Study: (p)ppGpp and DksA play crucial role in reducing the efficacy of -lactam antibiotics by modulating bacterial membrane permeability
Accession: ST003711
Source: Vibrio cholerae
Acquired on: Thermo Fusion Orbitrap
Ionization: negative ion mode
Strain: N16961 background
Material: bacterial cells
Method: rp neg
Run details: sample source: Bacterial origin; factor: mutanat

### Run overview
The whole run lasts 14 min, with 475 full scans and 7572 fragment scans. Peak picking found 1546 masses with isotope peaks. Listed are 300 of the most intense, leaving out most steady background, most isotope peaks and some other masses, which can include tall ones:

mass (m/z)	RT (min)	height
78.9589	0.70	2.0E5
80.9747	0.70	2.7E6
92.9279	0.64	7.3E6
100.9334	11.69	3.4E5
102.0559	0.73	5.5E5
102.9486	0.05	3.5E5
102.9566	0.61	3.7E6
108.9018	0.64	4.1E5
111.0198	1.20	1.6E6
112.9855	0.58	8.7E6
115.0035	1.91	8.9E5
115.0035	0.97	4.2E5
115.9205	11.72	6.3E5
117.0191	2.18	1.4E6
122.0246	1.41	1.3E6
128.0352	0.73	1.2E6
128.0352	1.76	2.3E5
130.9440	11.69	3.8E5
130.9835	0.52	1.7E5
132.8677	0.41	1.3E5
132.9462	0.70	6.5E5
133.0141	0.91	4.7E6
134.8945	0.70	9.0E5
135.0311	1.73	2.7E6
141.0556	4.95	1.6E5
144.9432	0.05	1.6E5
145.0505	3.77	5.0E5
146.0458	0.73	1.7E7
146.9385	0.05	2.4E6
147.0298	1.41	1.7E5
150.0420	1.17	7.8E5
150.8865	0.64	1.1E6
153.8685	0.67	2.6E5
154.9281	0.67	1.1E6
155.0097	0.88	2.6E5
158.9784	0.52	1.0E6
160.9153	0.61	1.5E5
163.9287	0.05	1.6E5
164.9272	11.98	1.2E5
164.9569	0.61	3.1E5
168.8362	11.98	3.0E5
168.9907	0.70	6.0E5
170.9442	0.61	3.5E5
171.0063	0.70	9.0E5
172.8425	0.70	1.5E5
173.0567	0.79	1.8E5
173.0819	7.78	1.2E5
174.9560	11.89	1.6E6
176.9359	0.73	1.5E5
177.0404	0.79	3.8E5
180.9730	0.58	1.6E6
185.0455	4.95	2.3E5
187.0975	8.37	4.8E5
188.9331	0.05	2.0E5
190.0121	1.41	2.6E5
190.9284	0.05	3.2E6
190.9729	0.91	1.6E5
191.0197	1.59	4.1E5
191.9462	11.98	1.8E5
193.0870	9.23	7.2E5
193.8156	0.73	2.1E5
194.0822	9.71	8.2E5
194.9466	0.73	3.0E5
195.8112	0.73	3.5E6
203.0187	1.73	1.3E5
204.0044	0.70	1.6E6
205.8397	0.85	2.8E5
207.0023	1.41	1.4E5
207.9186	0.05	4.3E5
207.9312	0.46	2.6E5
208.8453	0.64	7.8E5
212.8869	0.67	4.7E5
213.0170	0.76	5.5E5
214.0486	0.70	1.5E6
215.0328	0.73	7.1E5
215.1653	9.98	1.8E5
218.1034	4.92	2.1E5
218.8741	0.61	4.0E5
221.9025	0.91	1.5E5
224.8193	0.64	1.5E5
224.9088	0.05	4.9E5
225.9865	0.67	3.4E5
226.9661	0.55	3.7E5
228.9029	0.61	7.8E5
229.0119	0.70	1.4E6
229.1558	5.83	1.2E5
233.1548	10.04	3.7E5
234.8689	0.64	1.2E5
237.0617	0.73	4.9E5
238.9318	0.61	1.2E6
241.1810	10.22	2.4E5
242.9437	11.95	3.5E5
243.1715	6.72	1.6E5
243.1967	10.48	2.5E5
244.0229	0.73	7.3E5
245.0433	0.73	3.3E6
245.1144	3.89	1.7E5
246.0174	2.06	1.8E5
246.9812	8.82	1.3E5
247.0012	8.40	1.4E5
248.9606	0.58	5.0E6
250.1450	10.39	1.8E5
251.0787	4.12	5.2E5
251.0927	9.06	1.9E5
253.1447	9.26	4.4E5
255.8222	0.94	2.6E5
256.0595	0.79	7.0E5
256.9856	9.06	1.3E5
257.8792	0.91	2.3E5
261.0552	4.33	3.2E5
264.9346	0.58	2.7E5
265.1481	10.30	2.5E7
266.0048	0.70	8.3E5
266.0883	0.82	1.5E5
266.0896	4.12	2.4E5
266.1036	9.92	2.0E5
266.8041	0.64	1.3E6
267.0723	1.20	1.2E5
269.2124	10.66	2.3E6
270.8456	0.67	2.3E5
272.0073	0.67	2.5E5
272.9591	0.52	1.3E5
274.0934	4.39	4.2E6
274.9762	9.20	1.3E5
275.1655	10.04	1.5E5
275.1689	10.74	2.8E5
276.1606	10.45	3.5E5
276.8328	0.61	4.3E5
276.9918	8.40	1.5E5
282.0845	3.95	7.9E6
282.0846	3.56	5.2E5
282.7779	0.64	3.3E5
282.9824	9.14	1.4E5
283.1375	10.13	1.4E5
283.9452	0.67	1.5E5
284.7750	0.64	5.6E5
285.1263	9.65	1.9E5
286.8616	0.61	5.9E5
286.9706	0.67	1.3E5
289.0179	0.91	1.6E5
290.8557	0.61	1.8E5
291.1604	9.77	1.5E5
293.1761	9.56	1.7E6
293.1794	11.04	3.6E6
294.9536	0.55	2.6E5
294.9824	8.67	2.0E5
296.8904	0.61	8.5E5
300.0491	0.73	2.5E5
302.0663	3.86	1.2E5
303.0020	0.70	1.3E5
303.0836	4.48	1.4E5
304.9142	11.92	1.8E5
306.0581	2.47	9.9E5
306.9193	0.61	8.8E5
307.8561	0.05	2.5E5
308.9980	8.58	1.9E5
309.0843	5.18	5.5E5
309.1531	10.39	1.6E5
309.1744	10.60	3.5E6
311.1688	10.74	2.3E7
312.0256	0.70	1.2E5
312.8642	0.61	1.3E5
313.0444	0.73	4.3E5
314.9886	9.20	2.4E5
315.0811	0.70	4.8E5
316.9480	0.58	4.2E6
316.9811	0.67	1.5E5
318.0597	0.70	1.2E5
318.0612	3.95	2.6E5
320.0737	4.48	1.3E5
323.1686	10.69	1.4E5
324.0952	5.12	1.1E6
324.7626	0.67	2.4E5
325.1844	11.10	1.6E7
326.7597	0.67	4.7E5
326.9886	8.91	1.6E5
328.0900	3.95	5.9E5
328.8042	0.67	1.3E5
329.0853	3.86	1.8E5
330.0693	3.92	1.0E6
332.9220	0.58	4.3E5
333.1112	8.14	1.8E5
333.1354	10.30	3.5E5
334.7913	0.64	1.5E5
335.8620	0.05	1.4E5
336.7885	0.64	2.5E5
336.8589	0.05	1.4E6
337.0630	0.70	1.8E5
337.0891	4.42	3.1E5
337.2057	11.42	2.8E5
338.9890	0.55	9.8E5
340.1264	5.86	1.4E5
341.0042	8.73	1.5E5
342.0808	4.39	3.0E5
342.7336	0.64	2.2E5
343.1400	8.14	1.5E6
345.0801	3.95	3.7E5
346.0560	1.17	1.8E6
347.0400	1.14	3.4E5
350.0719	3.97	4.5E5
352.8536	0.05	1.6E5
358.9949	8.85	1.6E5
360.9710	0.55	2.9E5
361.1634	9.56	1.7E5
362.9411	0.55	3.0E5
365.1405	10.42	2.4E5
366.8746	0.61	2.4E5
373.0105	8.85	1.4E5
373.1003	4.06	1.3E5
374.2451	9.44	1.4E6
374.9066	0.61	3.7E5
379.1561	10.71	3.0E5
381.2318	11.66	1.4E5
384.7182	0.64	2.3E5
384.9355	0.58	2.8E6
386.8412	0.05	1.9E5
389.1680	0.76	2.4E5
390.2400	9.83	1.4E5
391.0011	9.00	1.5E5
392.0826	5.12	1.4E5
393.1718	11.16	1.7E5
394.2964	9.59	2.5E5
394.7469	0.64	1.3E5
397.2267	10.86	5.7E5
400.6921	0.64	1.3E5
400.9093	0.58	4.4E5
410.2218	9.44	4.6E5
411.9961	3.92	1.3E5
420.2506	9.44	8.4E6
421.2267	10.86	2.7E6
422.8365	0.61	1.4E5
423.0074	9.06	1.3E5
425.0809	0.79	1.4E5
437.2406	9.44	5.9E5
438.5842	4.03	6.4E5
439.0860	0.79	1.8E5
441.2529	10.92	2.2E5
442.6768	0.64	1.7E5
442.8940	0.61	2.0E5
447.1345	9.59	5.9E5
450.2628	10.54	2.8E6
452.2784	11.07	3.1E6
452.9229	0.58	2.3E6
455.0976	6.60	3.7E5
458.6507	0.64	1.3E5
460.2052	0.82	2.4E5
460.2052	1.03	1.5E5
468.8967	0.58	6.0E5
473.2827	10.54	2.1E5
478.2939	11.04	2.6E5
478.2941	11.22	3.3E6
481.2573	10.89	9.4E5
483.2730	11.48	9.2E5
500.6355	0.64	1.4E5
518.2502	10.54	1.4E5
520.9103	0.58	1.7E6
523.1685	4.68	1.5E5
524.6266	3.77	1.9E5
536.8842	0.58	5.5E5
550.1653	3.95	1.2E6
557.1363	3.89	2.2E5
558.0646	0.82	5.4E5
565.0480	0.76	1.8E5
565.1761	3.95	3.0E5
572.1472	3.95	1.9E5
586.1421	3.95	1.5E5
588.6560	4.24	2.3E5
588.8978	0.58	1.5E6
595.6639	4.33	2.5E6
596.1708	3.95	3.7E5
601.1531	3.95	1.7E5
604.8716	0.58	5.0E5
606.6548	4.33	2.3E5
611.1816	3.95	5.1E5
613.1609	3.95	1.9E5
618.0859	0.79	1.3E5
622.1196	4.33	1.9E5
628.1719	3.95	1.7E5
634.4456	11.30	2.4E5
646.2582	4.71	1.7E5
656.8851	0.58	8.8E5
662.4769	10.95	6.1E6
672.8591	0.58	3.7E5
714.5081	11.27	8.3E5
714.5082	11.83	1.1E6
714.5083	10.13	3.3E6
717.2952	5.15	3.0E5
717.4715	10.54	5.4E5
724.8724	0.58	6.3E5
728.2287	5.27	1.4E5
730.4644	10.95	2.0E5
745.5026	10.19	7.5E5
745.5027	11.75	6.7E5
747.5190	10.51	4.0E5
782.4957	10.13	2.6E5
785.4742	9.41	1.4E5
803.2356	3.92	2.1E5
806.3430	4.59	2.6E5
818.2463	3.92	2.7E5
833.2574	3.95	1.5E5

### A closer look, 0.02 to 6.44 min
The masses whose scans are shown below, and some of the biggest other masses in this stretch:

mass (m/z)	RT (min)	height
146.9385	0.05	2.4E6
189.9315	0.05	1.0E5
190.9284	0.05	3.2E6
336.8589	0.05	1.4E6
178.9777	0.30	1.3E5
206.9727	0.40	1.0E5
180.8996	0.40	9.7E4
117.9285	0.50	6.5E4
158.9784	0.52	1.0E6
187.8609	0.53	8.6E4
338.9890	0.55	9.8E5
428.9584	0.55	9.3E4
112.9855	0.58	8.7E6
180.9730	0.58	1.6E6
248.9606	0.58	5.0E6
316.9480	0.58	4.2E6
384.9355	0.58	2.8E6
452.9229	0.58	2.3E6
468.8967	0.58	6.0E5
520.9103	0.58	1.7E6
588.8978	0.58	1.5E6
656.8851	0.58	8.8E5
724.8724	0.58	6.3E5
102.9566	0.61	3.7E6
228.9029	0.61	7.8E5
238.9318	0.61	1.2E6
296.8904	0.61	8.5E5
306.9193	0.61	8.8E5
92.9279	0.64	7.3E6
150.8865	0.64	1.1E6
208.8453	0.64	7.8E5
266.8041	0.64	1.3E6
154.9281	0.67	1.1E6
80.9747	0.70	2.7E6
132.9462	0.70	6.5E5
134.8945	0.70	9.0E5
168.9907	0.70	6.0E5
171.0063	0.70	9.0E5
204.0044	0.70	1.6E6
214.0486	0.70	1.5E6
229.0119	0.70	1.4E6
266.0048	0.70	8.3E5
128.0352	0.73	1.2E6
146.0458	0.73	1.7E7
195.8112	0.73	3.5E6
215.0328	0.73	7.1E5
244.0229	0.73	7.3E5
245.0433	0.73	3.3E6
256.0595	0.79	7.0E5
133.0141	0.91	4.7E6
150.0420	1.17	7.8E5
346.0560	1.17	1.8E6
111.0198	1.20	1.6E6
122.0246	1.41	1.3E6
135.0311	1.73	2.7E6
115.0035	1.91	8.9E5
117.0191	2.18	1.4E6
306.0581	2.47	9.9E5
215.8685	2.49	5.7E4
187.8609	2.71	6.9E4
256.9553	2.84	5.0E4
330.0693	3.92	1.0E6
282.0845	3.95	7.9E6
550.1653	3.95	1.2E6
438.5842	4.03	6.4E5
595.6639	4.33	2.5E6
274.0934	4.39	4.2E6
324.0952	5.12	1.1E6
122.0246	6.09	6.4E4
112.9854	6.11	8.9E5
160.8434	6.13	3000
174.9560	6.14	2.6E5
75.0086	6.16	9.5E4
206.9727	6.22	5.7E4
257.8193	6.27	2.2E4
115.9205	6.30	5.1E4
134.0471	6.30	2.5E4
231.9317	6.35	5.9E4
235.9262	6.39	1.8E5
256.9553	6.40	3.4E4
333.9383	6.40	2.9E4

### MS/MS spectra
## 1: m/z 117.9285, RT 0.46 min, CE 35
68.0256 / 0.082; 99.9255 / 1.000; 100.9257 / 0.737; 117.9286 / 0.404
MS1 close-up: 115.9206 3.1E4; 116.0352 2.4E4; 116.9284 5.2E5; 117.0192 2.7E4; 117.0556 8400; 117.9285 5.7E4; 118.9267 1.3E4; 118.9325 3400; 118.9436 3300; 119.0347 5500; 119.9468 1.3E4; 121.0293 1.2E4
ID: Likely inorganic or metal-containing ion. This scan alone may not settle the call.

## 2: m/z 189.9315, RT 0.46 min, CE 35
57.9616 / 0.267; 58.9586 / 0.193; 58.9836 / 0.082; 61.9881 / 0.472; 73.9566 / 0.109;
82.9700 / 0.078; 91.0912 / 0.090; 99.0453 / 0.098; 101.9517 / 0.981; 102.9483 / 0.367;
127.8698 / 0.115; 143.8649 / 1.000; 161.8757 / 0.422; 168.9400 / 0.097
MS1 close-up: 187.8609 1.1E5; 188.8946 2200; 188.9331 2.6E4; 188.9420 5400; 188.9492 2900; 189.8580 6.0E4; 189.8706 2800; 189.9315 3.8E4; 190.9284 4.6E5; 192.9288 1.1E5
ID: Likely inorganic or metal-containing ion. The spectrum may be mixed.

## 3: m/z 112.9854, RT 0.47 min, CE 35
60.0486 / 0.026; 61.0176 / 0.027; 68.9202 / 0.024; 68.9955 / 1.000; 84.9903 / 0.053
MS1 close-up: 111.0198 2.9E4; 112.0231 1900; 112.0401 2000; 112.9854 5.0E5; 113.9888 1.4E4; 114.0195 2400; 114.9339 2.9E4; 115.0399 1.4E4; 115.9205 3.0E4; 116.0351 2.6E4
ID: Tentatively Trifluoroacetic acid, O=C(O)C(F)(F)F (C2HF3O2, [M-H]-).
Structure candidates for C2HF3O2 [M-H]-, most likely first:
- Trifluoroacetic acid, O=C(O)C(F)(F)F: 51%
- other: 49%
Peak assignments:
- 84.9903: CF3O-
- 68.9955: CF3-

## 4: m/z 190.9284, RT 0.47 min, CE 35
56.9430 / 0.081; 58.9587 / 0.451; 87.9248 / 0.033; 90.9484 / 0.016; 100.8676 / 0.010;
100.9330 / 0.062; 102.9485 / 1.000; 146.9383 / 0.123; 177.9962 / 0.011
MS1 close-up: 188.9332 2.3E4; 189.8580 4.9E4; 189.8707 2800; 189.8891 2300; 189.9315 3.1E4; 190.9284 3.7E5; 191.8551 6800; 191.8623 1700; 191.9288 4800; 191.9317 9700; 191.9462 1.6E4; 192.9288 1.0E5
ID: Likely inorganic or metal-containing ion.

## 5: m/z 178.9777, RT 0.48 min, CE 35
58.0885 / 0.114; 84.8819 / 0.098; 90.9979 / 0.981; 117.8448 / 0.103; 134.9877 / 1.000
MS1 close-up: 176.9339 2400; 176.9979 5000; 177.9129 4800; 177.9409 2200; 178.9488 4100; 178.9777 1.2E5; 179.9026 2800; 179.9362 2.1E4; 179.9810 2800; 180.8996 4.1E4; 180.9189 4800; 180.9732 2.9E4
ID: Likely inorganic or metal-containing ion. This scan alone may not settle the call.

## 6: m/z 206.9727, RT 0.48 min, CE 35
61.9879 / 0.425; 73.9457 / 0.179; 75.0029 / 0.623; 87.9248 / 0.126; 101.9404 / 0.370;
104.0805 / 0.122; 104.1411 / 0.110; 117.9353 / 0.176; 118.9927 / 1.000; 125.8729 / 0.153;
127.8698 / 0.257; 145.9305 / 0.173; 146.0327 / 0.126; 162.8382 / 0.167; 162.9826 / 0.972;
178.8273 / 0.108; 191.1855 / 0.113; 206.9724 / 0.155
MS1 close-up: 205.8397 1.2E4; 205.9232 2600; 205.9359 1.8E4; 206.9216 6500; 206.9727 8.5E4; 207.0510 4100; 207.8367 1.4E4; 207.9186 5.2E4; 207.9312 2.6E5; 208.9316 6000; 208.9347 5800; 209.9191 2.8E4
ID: Likely inorganic or metal-containing ion.

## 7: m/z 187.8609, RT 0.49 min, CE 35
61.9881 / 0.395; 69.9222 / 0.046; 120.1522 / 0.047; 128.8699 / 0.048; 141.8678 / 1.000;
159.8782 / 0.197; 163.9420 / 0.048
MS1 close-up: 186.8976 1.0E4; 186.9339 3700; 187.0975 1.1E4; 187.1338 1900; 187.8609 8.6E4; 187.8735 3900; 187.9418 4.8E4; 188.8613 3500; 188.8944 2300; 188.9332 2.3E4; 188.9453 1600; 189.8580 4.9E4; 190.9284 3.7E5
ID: Likely inorganic or metal-containing ion. This scan alone may not settle the call.

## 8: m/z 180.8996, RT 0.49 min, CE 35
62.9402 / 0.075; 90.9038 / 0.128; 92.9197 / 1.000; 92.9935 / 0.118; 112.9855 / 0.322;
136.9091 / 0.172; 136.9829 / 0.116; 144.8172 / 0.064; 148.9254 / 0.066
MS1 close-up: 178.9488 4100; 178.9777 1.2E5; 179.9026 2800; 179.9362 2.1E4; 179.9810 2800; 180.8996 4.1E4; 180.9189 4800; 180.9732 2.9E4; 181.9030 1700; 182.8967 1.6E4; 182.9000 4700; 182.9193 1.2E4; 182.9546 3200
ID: Likely inorganic or metal-containing ion.

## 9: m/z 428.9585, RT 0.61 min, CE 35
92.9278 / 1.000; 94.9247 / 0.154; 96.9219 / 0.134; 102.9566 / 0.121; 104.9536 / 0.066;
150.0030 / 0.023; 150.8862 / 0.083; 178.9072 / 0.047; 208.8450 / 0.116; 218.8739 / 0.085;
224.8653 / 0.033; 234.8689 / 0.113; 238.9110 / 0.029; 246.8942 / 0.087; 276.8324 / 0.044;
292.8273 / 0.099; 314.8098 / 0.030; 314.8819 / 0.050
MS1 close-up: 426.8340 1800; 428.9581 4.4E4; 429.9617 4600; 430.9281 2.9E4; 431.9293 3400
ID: Likely inorganic or metal-containing ion.

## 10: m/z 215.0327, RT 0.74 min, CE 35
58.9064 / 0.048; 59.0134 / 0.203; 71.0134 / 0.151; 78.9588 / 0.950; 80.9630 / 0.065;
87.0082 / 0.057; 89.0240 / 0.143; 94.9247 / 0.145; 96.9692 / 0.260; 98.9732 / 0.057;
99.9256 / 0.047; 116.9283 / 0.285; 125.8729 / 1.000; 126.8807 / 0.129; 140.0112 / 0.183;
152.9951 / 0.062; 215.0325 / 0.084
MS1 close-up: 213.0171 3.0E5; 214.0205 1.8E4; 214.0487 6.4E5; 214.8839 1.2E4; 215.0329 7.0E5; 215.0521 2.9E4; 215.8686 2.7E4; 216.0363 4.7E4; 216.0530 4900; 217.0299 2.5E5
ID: Tentative composition C5H12O7P-. Some main peaks are unassigned, so the spectrum may be mixed.

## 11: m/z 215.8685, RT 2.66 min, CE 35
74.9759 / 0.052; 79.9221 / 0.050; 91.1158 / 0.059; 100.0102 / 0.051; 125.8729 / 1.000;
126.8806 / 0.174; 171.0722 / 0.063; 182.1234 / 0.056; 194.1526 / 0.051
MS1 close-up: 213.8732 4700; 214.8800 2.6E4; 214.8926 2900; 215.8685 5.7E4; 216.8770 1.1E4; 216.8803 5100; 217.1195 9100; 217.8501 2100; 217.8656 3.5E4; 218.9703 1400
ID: Likely inorganic or metal-containing ion. This scan alone may not settle the call.

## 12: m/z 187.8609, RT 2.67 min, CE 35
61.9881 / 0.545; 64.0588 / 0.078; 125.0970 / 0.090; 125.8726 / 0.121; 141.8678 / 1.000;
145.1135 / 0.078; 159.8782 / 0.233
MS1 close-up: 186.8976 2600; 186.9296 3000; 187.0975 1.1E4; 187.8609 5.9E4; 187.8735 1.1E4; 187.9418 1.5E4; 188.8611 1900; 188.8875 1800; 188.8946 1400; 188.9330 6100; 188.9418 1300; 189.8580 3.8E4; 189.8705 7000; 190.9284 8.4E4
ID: Likely inorganic or metal-containing ion.

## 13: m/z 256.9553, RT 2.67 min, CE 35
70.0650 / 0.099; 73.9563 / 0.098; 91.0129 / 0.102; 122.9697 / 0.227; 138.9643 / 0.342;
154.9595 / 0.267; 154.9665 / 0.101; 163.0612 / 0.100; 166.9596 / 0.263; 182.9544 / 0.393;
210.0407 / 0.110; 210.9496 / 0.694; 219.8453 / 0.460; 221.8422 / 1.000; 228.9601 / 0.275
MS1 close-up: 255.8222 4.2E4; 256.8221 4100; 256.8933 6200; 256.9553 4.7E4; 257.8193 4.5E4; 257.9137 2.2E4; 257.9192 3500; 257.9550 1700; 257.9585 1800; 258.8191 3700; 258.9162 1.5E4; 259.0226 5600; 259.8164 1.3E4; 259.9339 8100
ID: Likely inorganic or metal-containing ion.

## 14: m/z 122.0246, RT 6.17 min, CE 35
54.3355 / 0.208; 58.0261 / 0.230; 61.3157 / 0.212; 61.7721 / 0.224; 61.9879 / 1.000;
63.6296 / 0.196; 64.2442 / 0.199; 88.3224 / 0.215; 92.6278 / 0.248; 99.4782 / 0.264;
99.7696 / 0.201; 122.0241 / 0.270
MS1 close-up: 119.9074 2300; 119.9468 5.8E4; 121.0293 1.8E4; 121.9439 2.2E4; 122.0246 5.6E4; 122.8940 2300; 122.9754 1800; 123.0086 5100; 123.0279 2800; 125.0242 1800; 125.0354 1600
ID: Tentative composition C6H4NO2-. This scan alone may not settle the call. Some main peaks are unassigned, so the spectrum may be mixed.

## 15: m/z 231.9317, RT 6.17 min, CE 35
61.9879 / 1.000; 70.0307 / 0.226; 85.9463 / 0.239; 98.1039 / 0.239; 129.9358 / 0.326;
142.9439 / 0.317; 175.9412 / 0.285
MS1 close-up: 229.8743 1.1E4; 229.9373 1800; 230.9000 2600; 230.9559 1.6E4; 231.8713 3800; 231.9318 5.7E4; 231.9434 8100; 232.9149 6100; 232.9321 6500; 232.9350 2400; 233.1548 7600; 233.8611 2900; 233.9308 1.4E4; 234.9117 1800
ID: Likely inorganic or metal-containing ion.

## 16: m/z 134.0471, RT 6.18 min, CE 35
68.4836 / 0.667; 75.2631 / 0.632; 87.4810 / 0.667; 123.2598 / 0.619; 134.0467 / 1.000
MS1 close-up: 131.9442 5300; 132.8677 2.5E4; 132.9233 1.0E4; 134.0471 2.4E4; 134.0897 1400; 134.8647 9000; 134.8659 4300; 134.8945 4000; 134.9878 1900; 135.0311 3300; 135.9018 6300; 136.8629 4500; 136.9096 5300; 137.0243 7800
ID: Tentative composition C5H4N5-. This scan alone may not settle the call. Some main peaks are unassigned, so the spectrum may be mixed.

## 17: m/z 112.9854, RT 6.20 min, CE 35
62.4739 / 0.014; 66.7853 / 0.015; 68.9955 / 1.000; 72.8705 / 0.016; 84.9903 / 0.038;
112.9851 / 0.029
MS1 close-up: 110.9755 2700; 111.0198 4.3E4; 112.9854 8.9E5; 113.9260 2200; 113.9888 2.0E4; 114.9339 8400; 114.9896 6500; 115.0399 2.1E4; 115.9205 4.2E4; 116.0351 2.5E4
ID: [M-H]- of C2HF3O2, probably Trifluoroacetic acid, O=C(O)C(F)(F)F. Likely class: Carboxylic acids and derivatives.
Structure candidates for C2HF3O2 [M-H]-, most likely first:
- Trifluoroacetic acid, O=C(O)C(F)(F)F: 81%
- other: 19%
Peak assignments:
- 112.9851: C2F3O2- (precursor)
- 68.9955: CF3-

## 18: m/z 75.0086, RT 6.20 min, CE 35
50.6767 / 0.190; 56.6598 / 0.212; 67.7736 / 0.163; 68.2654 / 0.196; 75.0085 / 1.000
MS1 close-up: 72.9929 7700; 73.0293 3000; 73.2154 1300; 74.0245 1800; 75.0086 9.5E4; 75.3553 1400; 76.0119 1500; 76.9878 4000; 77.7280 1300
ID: Composition C2H3O3-; not identified further. This scan alone may not settle the call.

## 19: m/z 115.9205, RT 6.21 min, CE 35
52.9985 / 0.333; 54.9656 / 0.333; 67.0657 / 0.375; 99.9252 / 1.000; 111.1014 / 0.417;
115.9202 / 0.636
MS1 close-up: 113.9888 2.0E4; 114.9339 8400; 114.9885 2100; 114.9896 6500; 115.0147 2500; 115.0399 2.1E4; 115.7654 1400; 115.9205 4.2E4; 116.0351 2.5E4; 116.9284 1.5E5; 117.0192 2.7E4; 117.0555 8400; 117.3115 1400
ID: Likely inorganic or metal-containing ion. This scan alone may not settle the call.

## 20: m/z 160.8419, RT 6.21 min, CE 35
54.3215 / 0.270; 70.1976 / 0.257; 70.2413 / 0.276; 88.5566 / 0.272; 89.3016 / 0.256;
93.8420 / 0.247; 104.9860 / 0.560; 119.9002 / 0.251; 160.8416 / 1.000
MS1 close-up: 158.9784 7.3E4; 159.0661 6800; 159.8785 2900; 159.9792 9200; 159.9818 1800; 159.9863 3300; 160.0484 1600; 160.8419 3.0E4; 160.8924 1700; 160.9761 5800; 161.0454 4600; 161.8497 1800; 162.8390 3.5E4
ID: Likely inorganic or metal-containing ion. This scan alone may not settle the call.

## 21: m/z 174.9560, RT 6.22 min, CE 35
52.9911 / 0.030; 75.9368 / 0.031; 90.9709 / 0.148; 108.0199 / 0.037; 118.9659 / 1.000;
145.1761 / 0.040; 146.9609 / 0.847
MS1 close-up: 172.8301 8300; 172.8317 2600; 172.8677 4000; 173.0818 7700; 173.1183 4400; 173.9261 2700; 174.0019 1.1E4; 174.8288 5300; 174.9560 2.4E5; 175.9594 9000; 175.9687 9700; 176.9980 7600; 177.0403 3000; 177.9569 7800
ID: Reads as calcium adduct ion (CaC3H3O6-).

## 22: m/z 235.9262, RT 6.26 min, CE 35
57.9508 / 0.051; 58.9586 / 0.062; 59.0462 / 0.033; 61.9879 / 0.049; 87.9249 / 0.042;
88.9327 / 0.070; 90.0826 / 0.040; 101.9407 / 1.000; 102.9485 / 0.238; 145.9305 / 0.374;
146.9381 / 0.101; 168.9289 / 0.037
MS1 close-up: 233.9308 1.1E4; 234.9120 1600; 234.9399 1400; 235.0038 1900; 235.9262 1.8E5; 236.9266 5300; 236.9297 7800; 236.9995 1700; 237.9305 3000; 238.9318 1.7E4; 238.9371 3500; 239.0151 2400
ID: Likely inorganic or metal-containing ion.

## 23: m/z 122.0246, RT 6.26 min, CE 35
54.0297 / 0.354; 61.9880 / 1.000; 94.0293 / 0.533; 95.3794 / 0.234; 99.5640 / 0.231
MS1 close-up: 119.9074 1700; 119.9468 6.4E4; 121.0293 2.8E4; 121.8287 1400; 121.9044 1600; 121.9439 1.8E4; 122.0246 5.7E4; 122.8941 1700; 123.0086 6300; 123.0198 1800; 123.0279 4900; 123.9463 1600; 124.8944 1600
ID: Tentative composition C6H4NO2-. This scan alone may not settle the call. Some main peaks are unassigned, so the spectrum may be mixed.

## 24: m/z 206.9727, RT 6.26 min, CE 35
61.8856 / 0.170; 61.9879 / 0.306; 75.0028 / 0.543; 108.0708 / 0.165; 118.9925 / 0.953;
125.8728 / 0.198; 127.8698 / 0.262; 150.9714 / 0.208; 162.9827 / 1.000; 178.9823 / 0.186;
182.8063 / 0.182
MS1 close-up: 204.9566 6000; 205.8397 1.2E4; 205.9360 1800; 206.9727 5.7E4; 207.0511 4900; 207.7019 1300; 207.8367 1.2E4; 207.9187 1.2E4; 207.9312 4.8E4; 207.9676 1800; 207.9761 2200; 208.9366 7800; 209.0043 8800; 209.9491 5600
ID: Likely inorganic or metal-containing ion.

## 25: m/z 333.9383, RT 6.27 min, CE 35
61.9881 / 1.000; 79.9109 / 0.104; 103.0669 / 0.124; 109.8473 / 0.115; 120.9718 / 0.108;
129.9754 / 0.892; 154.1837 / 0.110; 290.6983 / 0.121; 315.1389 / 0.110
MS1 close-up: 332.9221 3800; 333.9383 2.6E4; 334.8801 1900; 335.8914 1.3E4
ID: Reads as salt cluster ion (C4H4NO11Na4-).

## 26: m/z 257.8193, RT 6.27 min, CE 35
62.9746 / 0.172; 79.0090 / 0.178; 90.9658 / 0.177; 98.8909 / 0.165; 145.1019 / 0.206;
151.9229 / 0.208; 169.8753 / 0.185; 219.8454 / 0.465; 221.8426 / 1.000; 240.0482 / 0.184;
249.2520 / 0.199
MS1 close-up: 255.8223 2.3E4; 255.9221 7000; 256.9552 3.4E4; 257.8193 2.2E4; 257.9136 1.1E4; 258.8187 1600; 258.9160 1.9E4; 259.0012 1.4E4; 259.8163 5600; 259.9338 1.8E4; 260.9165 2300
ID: Likely inorganic or metal-containing ion.

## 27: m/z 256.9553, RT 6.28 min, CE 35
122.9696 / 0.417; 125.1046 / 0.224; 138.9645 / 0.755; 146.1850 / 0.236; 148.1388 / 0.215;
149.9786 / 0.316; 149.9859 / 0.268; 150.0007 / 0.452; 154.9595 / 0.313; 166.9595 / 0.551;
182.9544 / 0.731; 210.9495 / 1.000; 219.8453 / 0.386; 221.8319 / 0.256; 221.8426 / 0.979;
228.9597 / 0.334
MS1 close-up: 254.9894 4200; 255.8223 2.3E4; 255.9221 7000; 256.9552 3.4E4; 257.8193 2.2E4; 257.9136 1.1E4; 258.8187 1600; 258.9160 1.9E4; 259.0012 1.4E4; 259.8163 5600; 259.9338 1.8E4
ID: Likely inorganic or metal-containing ion.

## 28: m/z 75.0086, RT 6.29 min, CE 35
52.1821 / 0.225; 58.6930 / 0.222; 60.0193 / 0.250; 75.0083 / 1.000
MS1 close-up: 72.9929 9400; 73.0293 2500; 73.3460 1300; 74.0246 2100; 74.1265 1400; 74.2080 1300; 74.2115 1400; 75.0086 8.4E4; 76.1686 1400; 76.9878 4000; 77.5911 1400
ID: Composition C2H3O3-; not identified further. This scan alone may not settle the call.

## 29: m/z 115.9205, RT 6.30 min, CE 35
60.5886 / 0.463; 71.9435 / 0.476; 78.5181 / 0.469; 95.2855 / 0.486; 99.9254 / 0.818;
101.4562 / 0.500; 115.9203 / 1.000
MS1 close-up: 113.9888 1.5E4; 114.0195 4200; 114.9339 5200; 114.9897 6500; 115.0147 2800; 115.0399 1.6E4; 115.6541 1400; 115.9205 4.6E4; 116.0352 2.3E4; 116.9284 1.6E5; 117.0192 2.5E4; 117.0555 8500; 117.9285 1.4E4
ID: Likely inorganic or metal-containing ion. This scan alone may not settle the call.

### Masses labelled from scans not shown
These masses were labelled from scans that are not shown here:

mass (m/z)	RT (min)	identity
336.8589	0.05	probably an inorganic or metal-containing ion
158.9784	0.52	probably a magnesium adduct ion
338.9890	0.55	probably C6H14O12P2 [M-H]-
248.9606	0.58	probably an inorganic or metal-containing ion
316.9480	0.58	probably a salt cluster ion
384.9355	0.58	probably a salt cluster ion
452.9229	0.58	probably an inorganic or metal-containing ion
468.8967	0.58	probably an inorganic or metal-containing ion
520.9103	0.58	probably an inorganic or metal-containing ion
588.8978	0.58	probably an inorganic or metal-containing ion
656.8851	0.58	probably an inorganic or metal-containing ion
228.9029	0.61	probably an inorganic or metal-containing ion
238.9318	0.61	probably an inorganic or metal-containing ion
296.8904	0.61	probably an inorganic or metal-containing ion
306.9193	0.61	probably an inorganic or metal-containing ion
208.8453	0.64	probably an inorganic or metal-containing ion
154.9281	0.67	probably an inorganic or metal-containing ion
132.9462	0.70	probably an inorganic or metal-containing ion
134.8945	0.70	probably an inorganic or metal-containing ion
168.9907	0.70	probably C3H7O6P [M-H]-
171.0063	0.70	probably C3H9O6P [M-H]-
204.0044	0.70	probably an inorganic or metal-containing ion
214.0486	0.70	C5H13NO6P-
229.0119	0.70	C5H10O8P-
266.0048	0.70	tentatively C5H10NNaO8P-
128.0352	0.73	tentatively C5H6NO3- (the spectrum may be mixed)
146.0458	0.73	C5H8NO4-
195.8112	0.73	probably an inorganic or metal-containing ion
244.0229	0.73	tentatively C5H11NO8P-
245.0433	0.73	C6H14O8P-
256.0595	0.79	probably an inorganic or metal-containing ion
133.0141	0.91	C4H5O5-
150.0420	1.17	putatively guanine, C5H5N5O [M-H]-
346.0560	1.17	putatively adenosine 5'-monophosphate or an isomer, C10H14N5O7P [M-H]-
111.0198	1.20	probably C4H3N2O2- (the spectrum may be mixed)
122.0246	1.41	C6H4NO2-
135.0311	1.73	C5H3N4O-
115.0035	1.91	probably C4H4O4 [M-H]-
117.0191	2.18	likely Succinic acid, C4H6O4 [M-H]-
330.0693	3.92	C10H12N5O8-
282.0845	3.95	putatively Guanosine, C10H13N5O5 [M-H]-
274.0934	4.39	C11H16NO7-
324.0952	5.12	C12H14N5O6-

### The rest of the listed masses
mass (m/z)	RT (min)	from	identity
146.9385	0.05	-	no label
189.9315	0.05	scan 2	probably an inorganic or metal-containing ion
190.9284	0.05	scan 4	probably an inorganic or metal-containing ion
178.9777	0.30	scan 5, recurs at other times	probably an inorganic or metal-containing ion (perhaps background, or a peak's tail)
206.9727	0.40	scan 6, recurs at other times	probably an inorganic or metal-containing ion (perhaps background, or a peak's tail)
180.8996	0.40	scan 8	probably an inorganic or metal-containing ion
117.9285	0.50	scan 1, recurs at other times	probably an inorganic or metal-containing ion (perhaps background, or a peak's tail)
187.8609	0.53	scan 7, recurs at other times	probably an inorganic or metal-containing ion (perhaps background, or a peak's tail)
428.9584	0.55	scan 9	probably an inorganic or metal-containing ion
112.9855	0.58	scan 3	tentatively Trifluoroacetic acid, C2HF3O2 [M-H]-, usually a lab contaminant
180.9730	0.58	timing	probably [M-H+HCOONa]- of the molecule that gives 112.9855 (tentatively Trifluoroacetic acid), usually a lab contaminant
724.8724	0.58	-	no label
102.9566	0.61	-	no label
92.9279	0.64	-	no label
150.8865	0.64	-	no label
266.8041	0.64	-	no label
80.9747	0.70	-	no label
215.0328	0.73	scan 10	tentatively C5H12O7P- (the spectrum may be mixed)
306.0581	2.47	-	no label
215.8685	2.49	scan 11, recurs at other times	probably an inorganic or metal-containing ion (perhaps background, or a peak's tail)
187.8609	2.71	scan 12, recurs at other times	probably an inorganic or metal-containing ion (perhaps background, or a peak's tail)
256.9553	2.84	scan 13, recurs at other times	probably an inorganic or metal-containing ion (perhaps background, or a peak's tail)
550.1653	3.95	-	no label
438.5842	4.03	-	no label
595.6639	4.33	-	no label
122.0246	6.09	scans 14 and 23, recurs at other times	tentatively C6H4NO2- (the spectrum may be mixed) (perhaps background, or a peak's tail)
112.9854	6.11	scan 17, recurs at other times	likely Trifluoroacetic acid, C2HF3O2 [M-H]-, usually a lab contaminant (perhaps background, or a peak's tail)
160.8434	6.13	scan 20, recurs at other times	probably an inorganic or metal-containing ion (perhaps background, or a peak's tail)
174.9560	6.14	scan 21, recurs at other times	probably a calcium adduct ion (perhaps background, or a peak's tail)
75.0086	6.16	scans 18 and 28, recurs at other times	probably C2H3O3- (perhaps background, or a peak's tail)
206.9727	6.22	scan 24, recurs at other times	probably an inorganic or metal-containing ion (perhaps background, or a peak's tail)
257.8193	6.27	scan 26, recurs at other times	probably an inorganic or metal-containing ion (perhaps background, or a peak's tail)
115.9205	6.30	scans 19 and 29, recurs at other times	probably an inorganic or metal-containing ion (perhaps background, or a peak's tail)
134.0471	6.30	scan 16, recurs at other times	tentatively C5H4N5- (the spectrum may be mixed) (perhaps background, or a peak's tail)
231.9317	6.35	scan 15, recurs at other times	probably an inorganic or metal-containing ion (perhaps background, or a peak's tail)
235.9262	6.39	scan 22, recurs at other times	probably an inorganic or metal-containing ion (perhaps background, or a peak's tail)
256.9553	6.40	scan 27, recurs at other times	probably an inorganic or metal-containing ion (perhaps background, or a peak's tail)
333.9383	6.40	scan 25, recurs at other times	probably a salt cluster ion (perhaps background, or a peak's tail)

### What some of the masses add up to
- At 0.58 min, 2 masses probably come from one molecule, tentatively Trifluoroacetic acid (C2HF3O2), usually a lab contaminant: 112.9855 [M-H]- and 180.9730 [M-H+HCOONa]-.